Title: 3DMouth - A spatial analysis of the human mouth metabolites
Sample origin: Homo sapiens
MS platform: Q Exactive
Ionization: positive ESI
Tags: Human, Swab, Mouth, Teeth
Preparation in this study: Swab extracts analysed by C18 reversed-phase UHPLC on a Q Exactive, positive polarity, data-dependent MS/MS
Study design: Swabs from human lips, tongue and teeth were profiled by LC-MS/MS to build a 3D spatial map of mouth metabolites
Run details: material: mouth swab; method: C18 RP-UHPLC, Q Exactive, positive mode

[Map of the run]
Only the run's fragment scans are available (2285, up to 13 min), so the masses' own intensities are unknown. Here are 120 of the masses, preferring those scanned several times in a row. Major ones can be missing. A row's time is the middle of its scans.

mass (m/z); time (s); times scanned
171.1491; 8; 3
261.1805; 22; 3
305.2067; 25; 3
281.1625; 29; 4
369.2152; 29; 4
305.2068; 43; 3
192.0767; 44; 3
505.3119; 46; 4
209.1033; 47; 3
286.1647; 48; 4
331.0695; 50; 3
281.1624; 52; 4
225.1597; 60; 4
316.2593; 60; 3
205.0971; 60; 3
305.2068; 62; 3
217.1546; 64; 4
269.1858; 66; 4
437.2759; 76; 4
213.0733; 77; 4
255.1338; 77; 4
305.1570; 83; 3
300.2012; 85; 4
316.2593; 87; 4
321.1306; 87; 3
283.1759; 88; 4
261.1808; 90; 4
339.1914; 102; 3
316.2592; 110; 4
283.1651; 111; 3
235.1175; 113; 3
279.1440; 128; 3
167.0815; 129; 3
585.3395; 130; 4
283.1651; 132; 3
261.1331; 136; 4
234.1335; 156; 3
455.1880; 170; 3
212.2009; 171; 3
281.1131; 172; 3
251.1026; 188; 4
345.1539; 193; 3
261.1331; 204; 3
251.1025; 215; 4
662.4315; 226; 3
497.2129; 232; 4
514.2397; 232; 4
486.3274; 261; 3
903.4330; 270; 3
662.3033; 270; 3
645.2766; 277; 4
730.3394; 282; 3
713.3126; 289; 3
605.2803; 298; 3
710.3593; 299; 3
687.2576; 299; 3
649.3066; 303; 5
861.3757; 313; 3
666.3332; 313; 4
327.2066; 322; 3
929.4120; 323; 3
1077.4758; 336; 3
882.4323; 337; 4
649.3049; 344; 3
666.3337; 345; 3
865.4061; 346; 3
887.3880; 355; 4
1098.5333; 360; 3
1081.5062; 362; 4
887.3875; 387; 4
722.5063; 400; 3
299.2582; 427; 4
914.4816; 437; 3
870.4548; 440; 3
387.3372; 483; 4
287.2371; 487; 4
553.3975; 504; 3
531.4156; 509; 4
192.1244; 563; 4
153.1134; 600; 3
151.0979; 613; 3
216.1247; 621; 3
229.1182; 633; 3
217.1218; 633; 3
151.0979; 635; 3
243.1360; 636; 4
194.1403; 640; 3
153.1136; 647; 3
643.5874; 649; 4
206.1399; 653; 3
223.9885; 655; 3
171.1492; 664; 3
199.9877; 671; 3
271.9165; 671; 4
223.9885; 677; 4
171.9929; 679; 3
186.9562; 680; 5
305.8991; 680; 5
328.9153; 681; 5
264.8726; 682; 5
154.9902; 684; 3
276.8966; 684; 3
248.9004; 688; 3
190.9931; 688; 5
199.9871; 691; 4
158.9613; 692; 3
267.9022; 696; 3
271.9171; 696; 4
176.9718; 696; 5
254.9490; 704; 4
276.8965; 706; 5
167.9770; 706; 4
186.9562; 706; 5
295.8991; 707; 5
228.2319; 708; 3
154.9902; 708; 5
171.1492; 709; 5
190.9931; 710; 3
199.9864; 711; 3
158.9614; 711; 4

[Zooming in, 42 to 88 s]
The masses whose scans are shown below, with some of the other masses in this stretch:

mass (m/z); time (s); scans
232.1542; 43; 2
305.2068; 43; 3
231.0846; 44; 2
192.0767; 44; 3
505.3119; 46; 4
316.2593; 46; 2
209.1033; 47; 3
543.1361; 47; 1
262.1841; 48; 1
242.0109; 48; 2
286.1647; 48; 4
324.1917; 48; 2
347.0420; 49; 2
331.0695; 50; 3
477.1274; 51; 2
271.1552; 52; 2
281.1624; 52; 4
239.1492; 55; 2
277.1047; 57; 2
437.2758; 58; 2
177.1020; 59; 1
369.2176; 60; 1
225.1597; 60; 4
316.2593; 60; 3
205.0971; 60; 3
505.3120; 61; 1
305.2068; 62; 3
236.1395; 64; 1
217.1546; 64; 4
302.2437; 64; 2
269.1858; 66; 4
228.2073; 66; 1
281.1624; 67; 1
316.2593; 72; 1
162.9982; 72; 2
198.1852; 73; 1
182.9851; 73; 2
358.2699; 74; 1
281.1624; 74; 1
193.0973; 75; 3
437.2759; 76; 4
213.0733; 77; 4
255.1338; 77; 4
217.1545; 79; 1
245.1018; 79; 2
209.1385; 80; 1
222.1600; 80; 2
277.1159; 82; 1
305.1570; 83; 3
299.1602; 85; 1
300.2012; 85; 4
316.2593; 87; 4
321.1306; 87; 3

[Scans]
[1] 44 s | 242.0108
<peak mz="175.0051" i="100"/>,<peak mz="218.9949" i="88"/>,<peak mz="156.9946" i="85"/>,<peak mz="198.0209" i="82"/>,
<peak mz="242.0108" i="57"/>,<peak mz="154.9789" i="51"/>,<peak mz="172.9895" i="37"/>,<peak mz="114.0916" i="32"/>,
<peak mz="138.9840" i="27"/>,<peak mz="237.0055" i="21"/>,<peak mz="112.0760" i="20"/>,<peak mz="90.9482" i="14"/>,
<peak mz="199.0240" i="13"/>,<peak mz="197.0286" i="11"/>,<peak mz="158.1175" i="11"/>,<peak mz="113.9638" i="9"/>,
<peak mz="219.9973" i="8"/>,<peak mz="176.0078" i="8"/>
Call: Reads as iron adduct ion (FeC8H12NO4+). Confidence 0.91.

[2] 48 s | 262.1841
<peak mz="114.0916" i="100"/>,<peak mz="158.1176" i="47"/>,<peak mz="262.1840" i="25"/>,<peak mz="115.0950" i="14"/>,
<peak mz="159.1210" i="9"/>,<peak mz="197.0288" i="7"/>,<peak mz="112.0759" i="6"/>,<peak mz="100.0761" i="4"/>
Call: Tentative composition C12H25N2O4+. What was isolated is the M+1 isotope of that ion. Confidence 0.66.

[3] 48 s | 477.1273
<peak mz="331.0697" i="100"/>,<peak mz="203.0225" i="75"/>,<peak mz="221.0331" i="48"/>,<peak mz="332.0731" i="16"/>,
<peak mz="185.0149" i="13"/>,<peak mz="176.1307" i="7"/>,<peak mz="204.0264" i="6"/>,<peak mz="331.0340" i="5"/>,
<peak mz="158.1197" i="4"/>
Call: Likely metal adduct ion. Confidence 0.73.

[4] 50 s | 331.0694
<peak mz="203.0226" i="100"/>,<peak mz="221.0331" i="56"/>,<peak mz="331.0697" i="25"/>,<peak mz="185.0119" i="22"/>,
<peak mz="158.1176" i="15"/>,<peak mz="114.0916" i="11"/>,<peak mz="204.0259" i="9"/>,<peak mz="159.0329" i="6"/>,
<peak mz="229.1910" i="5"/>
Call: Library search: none. Tentative formulas, best first: C12H16N2O7P+, score 0.81; C13H16ClN2O6+, score 0.18. If right, neutral C12H15N2O7P, [M+H]+. Under C12H16N2O7P+: peaks explained: 221.0331 C6H10N2O5P+, 203.0226 C6H8N2O4P+, 185.0119 C6H6N2O3P+, 114.0916 C6H12NO+. Neutral losses: C6H10O4 to 185.0119.

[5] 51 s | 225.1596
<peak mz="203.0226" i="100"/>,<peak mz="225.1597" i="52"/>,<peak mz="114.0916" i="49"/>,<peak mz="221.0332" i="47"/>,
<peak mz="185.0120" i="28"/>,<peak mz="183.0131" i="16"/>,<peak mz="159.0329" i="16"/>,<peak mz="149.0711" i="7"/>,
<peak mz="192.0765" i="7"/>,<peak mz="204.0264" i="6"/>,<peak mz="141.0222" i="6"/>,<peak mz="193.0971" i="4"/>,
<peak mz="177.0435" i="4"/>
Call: Likely formula C12H20N2O2 ([M+H]+, ion C12H21N2O2+). Much of the strong signal is not assigned to this ion.

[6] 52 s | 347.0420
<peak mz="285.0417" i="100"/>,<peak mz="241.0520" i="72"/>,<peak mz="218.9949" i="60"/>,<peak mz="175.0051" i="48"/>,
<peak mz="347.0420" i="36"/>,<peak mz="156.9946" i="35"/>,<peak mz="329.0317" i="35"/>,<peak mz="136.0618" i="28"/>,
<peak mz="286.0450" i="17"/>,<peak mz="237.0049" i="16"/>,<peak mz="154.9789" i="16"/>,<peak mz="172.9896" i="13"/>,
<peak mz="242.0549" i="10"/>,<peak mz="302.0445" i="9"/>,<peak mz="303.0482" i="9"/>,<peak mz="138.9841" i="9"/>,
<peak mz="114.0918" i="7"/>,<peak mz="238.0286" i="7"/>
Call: Likely metal adduct ion. Confidence 0.59.

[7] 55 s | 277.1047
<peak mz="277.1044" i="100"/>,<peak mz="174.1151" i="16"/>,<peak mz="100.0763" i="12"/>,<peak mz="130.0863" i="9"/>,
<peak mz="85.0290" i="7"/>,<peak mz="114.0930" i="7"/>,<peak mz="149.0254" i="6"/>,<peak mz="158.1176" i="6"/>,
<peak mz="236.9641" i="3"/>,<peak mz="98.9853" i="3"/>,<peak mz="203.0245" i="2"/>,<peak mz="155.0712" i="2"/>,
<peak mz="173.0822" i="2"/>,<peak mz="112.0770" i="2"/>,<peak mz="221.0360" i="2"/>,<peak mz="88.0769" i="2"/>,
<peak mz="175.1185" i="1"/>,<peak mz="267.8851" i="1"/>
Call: Tentative composition C10H22KO6+. Another ion of the same compound would help confirm this.

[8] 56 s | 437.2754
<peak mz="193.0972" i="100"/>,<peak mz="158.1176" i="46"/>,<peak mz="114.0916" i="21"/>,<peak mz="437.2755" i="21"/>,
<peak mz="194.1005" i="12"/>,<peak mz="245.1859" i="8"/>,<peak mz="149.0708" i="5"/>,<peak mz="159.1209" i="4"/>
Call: Tentative composition C22H37N4O5+. Confidence 0.61.
Peak formulas, by exact mass:
  437.2755 = C22H37N4O5+ (precursor)
  245.1859 = C12H25N2O3+
  193.0972 = C10H13N2O2+
  158.1176 = C8H16NO2+
  149.0708 = C8H9N2O+
  114.0916 = C6H12NO+

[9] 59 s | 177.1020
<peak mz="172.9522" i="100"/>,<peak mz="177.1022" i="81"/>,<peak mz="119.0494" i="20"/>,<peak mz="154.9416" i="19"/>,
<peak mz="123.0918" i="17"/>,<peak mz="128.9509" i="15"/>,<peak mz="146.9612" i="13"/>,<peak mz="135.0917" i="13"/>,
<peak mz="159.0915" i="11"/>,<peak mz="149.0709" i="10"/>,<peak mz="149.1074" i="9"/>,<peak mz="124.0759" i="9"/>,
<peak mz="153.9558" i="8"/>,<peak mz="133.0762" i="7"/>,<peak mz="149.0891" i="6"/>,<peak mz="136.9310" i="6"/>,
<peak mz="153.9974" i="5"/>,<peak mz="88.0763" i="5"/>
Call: Likely formula C10H12N2O ([M+H]+, ion C10H13N2O+).

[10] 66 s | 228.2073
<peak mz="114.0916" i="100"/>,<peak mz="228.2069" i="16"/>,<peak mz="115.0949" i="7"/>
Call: Tentative composition C12H26N3O+. Confidence 0.68.
Peak formulas, by exact mass:
  228.2069 = C12H26N3O+ (precursor)
  114.0916 = C6H12NO+

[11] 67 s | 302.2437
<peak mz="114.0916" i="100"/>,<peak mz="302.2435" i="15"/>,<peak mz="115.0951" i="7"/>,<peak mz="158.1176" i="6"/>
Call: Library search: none. Tentative formulas, best first: C15H32N3O3+, score 0.77. If right, neutral C15H31N3O3, [M+H]+. Under C15H32N3O3+: fragments: 158.1176 C8H16NO2+, 114.0916 C6H12NO+.

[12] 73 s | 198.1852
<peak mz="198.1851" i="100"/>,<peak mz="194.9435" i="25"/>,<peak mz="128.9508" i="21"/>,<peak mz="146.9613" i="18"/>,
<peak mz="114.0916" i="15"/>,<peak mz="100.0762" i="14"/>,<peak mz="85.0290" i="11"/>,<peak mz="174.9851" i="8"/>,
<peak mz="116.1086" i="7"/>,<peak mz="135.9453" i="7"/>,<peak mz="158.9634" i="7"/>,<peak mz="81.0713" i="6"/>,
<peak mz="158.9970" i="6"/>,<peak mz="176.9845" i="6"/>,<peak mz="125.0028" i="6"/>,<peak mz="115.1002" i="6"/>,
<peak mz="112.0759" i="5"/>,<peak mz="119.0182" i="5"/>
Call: Tentative composition C12H24NO+.

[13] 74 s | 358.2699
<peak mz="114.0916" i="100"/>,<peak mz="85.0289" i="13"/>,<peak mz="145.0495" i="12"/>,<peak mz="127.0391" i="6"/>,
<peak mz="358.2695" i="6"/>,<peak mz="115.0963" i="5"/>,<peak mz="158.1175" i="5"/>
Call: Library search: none. Tentative formulas, best first: C18H36N3O4+, score 0.75. If right, neutral C18H35N3O4, [M+H]+. Under C18H36N3O4+: peaks explained: 158.1175 C8H16NO2+, 145.0495 C6H9O4+, 127.0391 C6H7O3+, 114.0916 C6H12NO+, 85.0289 C4H5O2+.

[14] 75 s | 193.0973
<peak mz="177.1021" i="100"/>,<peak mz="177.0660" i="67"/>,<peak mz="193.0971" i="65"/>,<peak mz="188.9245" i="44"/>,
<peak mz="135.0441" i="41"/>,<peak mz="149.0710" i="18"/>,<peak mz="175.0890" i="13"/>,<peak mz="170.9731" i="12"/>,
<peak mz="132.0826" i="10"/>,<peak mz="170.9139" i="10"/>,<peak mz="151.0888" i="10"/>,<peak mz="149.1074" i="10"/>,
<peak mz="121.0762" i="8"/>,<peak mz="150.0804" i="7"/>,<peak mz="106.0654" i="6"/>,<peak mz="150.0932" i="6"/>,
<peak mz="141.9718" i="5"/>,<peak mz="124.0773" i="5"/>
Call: Tentative composition C10H13N2O2+. This spectrum alone may not be enough to confirm it.

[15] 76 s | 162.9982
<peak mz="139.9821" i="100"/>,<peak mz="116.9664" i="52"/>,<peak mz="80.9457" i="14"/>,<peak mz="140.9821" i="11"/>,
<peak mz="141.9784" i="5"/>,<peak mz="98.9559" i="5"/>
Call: Likely inorganic or metal-containing ion. Confidence 0.80.

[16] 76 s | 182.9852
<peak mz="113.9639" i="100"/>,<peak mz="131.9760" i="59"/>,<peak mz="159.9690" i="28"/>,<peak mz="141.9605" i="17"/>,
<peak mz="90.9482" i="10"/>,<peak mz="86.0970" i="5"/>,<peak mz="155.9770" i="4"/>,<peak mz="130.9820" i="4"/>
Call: Likely inorganic or metal-containing ion. Confidence 0.80.

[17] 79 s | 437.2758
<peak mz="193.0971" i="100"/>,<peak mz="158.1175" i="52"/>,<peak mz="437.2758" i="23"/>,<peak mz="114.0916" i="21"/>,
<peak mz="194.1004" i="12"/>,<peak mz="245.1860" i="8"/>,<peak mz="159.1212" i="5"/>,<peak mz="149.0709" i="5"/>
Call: Tentative composition C22H37N4O5+. Confidence 0.61.
Peak formulas, by exact mass:
  437.2758 = C22H37N4O5+ (precursor)
  245.1860 = C12H25N2O3+
  193.0971 = C10H13N2O2+
  158.1175 = C8H16NO2+
  149.0709 = C8H9N2O+
  114.0916 = C6H12NO+

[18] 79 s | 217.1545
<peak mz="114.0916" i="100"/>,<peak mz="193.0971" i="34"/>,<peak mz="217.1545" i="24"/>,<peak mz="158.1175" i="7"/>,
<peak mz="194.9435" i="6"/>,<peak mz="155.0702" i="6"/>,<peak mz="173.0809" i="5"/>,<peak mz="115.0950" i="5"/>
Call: Likely formula C10H20N2O3 ([M+H]+, ion C10H21N2O3+). Confidence 0.85. Class: Carboxylic acids and derivatives.
Peak formulas, by exact mass:
  217.1545 = C10H21N2O3+ (precursor)
  158.1175 = C8H16NO2+ (loss of C2H5NO)
  114.0916 = C6H12NO+

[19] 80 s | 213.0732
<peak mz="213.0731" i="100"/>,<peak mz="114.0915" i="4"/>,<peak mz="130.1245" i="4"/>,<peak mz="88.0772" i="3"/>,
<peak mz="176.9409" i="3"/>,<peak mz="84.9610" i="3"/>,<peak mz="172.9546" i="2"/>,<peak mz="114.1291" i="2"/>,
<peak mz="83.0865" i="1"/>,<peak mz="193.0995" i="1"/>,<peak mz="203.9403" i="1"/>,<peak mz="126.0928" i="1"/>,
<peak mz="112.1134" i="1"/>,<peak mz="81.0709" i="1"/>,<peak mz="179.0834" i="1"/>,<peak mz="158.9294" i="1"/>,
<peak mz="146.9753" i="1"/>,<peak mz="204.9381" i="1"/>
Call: Tentative composition C8H14NaO5+. This scan alone may not settle the call.

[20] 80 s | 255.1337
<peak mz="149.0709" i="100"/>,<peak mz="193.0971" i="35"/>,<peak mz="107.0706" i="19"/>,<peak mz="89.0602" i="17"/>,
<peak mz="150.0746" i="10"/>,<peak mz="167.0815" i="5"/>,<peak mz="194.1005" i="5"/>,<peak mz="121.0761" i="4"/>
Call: Tentatively Cc1ccc(NC(=O)OCCOCCO)cc1N or a related isomer (C12H18N2O4, [M+H]+). Confidence 0.51. Class: Benzene and substituted derivatives.
Ranked candidates for C12H18N2O4 [M+H]+:
  Cc1ccc(NC(=O)OCCOCCO)cc1N (39%)
  Cc1ccc(N)cc1NC(=O)OCCOCCO (21%)
  Cc1c(N)cccc1NC(=O)OCCOCCO (15%)
  not listed (25%)
Peak formulas, by exact mass:
  193.0971 = C10H13N2O2+ (loss of C2H6O2)
  167.0815 = C8H11N2O2+ (loss of C4H8O2)
  149.0709 = C8H9N2O+
  121.0761 = C7H9N2+
  107.0706 = C4H11O3+
  89.0602 = C4H9O2+

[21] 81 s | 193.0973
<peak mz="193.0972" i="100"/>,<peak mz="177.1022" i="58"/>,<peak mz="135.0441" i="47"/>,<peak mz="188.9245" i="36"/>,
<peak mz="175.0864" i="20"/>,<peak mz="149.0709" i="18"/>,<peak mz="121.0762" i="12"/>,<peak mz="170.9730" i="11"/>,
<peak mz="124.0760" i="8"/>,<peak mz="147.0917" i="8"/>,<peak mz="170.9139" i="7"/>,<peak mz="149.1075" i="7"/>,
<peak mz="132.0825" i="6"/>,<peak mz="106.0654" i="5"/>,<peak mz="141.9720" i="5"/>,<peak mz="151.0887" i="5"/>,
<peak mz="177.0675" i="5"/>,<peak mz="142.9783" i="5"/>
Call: Ion formula C10H13N2O2+; adduct and structure open. Confidence 0.97.
Peak formulas, by exact mass:
  193.0972 = C10H13N2O2+ (precursor)
  175.0864 = C10H11N2O+ (loss of H2O)
  149.1075 = C9H13N2+ (loss of CO2)
  149.0709 = C8H9N2O+ (loss of C2H4O)
  147.0917 = C9H11N2+ (loss of CH2O2)
  135.0441 = C8H7O2+ (loss of C2H6N2)
  124.0760 = C7H10NO+ (loss of C3H3NO)
  121.0762 = C7H9N2+ (loss of C3H4O2)
  106.0654 = C7H8N+ (loss of C3H5NO2)

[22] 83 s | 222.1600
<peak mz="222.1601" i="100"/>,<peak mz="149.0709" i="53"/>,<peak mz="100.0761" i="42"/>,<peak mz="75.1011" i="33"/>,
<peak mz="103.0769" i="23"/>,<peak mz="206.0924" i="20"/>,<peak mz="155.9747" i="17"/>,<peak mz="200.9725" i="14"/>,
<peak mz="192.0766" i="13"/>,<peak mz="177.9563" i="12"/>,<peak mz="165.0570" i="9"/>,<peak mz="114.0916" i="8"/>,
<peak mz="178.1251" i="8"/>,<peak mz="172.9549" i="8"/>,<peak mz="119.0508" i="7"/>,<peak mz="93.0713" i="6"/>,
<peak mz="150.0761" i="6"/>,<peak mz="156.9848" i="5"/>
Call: Likely formula C12H19N3O ([M+H]+, ion C12H20N3O+).

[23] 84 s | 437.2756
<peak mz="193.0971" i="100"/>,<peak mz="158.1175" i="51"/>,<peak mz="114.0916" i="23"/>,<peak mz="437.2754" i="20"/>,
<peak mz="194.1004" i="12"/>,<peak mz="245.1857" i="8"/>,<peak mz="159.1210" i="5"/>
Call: Tentative composition C22H37N4O5+. Confidence 0.61.
Peak formulas, by exact mass:
  437.2754 = C22H37N4O5+ (precursor)
  245.1857 = C12H25N2O3+
  193.0971 = C10H13N2O2+
  158.1175 = C8H16NO2+
  114.0916 = C6H12NO+

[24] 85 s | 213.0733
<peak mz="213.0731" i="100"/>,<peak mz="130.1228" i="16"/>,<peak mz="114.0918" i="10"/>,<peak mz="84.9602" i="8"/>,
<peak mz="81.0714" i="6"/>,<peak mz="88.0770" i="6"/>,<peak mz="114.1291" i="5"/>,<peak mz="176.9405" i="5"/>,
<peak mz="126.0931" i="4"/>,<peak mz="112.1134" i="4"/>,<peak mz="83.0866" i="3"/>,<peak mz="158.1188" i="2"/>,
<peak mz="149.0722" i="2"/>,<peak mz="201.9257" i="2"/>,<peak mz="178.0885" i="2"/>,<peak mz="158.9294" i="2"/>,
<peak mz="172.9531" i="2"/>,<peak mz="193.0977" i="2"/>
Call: Tentative composition C8H14NaO5+. This scan alone may not settle the call.

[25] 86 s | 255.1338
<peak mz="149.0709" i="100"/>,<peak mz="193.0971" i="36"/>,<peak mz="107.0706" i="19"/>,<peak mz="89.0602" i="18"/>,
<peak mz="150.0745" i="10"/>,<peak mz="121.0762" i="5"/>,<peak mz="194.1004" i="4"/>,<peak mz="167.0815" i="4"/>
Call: Tentatively Cc1ccc(NC(=O)OCCOCCO)cc1N or a related isomer (C12H18N2O4, [M+H]+). Confidence 0.51. Class: Benzene and substituted derivatives.
Ranked candidates for C12H18N2O4 [M+H]+:
  Cc1ccc(NC(=O)OCCOCCO)cc1N (39%)
  Cc1ccc(N)cc1NC(=O)OCCOCCO (21%)
  Cc1c(N)cccc1NC(=O)OCCOCCO (15%)
  not listed (25%)
Peak formulas, by exact mass:
  193.0971 = C10H13N2O2+ (loss of C2H6O2)
  167.0815 = C8H11N2O2+ (loss of C4H8O2)
  149.0709 = C8H9N2O+
  121.0762 = C7H9N2+
  107.0706 = C4H11O3+
  89.0602 = C4H9O2+

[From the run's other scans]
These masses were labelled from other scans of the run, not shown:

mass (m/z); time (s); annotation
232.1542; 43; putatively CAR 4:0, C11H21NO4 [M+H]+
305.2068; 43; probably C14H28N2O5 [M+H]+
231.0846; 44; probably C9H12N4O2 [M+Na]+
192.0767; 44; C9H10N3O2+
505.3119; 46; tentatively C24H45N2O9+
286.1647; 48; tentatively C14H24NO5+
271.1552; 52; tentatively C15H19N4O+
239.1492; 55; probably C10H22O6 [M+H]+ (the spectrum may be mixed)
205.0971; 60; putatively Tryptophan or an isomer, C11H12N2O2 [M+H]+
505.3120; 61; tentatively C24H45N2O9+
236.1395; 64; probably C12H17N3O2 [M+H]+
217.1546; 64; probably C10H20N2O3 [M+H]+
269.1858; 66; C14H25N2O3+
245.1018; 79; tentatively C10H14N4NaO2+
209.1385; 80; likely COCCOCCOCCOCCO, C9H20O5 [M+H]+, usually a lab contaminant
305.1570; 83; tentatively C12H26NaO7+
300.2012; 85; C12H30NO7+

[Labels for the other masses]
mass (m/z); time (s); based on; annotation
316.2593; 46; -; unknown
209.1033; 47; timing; probably [M+H]+ of the molecule that gives 231.0846 (C9H12N4O2)
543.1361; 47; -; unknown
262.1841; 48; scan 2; perhaps an isotope peak of C12H25N2O4+
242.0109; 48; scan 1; probably an iron adduct ion
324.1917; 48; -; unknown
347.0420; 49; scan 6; probably a metal adduct ion
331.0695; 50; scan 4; unknown
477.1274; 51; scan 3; probably a metal adduct ion
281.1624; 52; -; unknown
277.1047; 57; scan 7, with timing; probably [M+K]+ of the molecule that gives 239.1492 (C10H22O6)
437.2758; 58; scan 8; tentatively C22H37N4O5+
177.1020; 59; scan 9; probably C10H12N2O [M+H]+
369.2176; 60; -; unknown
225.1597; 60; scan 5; probably C12H20N2O2 [M+H]+ (the spectrum may be mixed)
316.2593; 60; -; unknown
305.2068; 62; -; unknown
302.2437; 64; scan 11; unknown
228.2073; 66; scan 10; tentatively C12H26N3O+
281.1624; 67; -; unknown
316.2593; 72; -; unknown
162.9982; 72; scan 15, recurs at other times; probably an inorganic or metal-containing ion (perhaps background, or a peak's tail)
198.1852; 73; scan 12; tentatively C12H24NO+
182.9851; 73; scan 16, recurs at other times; probably an inorganic or metal-containing ion (perhaps background, or a peak's tail)
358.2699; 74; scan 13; unknown
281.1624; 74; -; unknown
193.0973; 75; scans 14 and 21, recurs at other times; tentatively C10H13N2O2+ (perhaps background, or a peak's tail)
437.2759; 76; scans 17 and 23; tentatively C22H37N4O5+
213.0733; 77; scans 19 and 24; tentatively C8H14NaO5+
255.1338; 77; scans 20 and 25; tentatively Cc1ccc(NC(=O)OCCOCCO)cc1N or an isomer, C12H18N2O4 [M+H]+
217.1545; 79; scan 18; probably C10H20N2O3 [M+H]+
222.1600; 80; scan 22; probably C12H19N3O [M+H]+
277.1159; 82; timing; probably [M+Na]+ of the molecule that gives 255.1338 (tentatively Cc1ccc(NC(=O)OCCOCCO)cc1N or an isomer)
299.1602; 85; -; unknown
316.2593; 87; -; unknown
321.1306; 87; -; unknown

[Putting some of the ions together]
- At 44 s, 2 masses probably come from one molecule, C9H12N4O2: 231.0846 [M+Na]+ and 209.1033 [M+H]+.
- At 55 s, 2 masses probably come from one molecule, C10H22O6: 239.1492 [M+H]+ and 277.1047 [M+K]+.
- At 77 s, 2 masses probably come from one molecule, tentatively Cc1ccc(NC(=O)OCCOCCO)cc1N or an isomer (C12H18N2O4): 255.1338 [M+H]+ and 277.1159 [M+Na]+.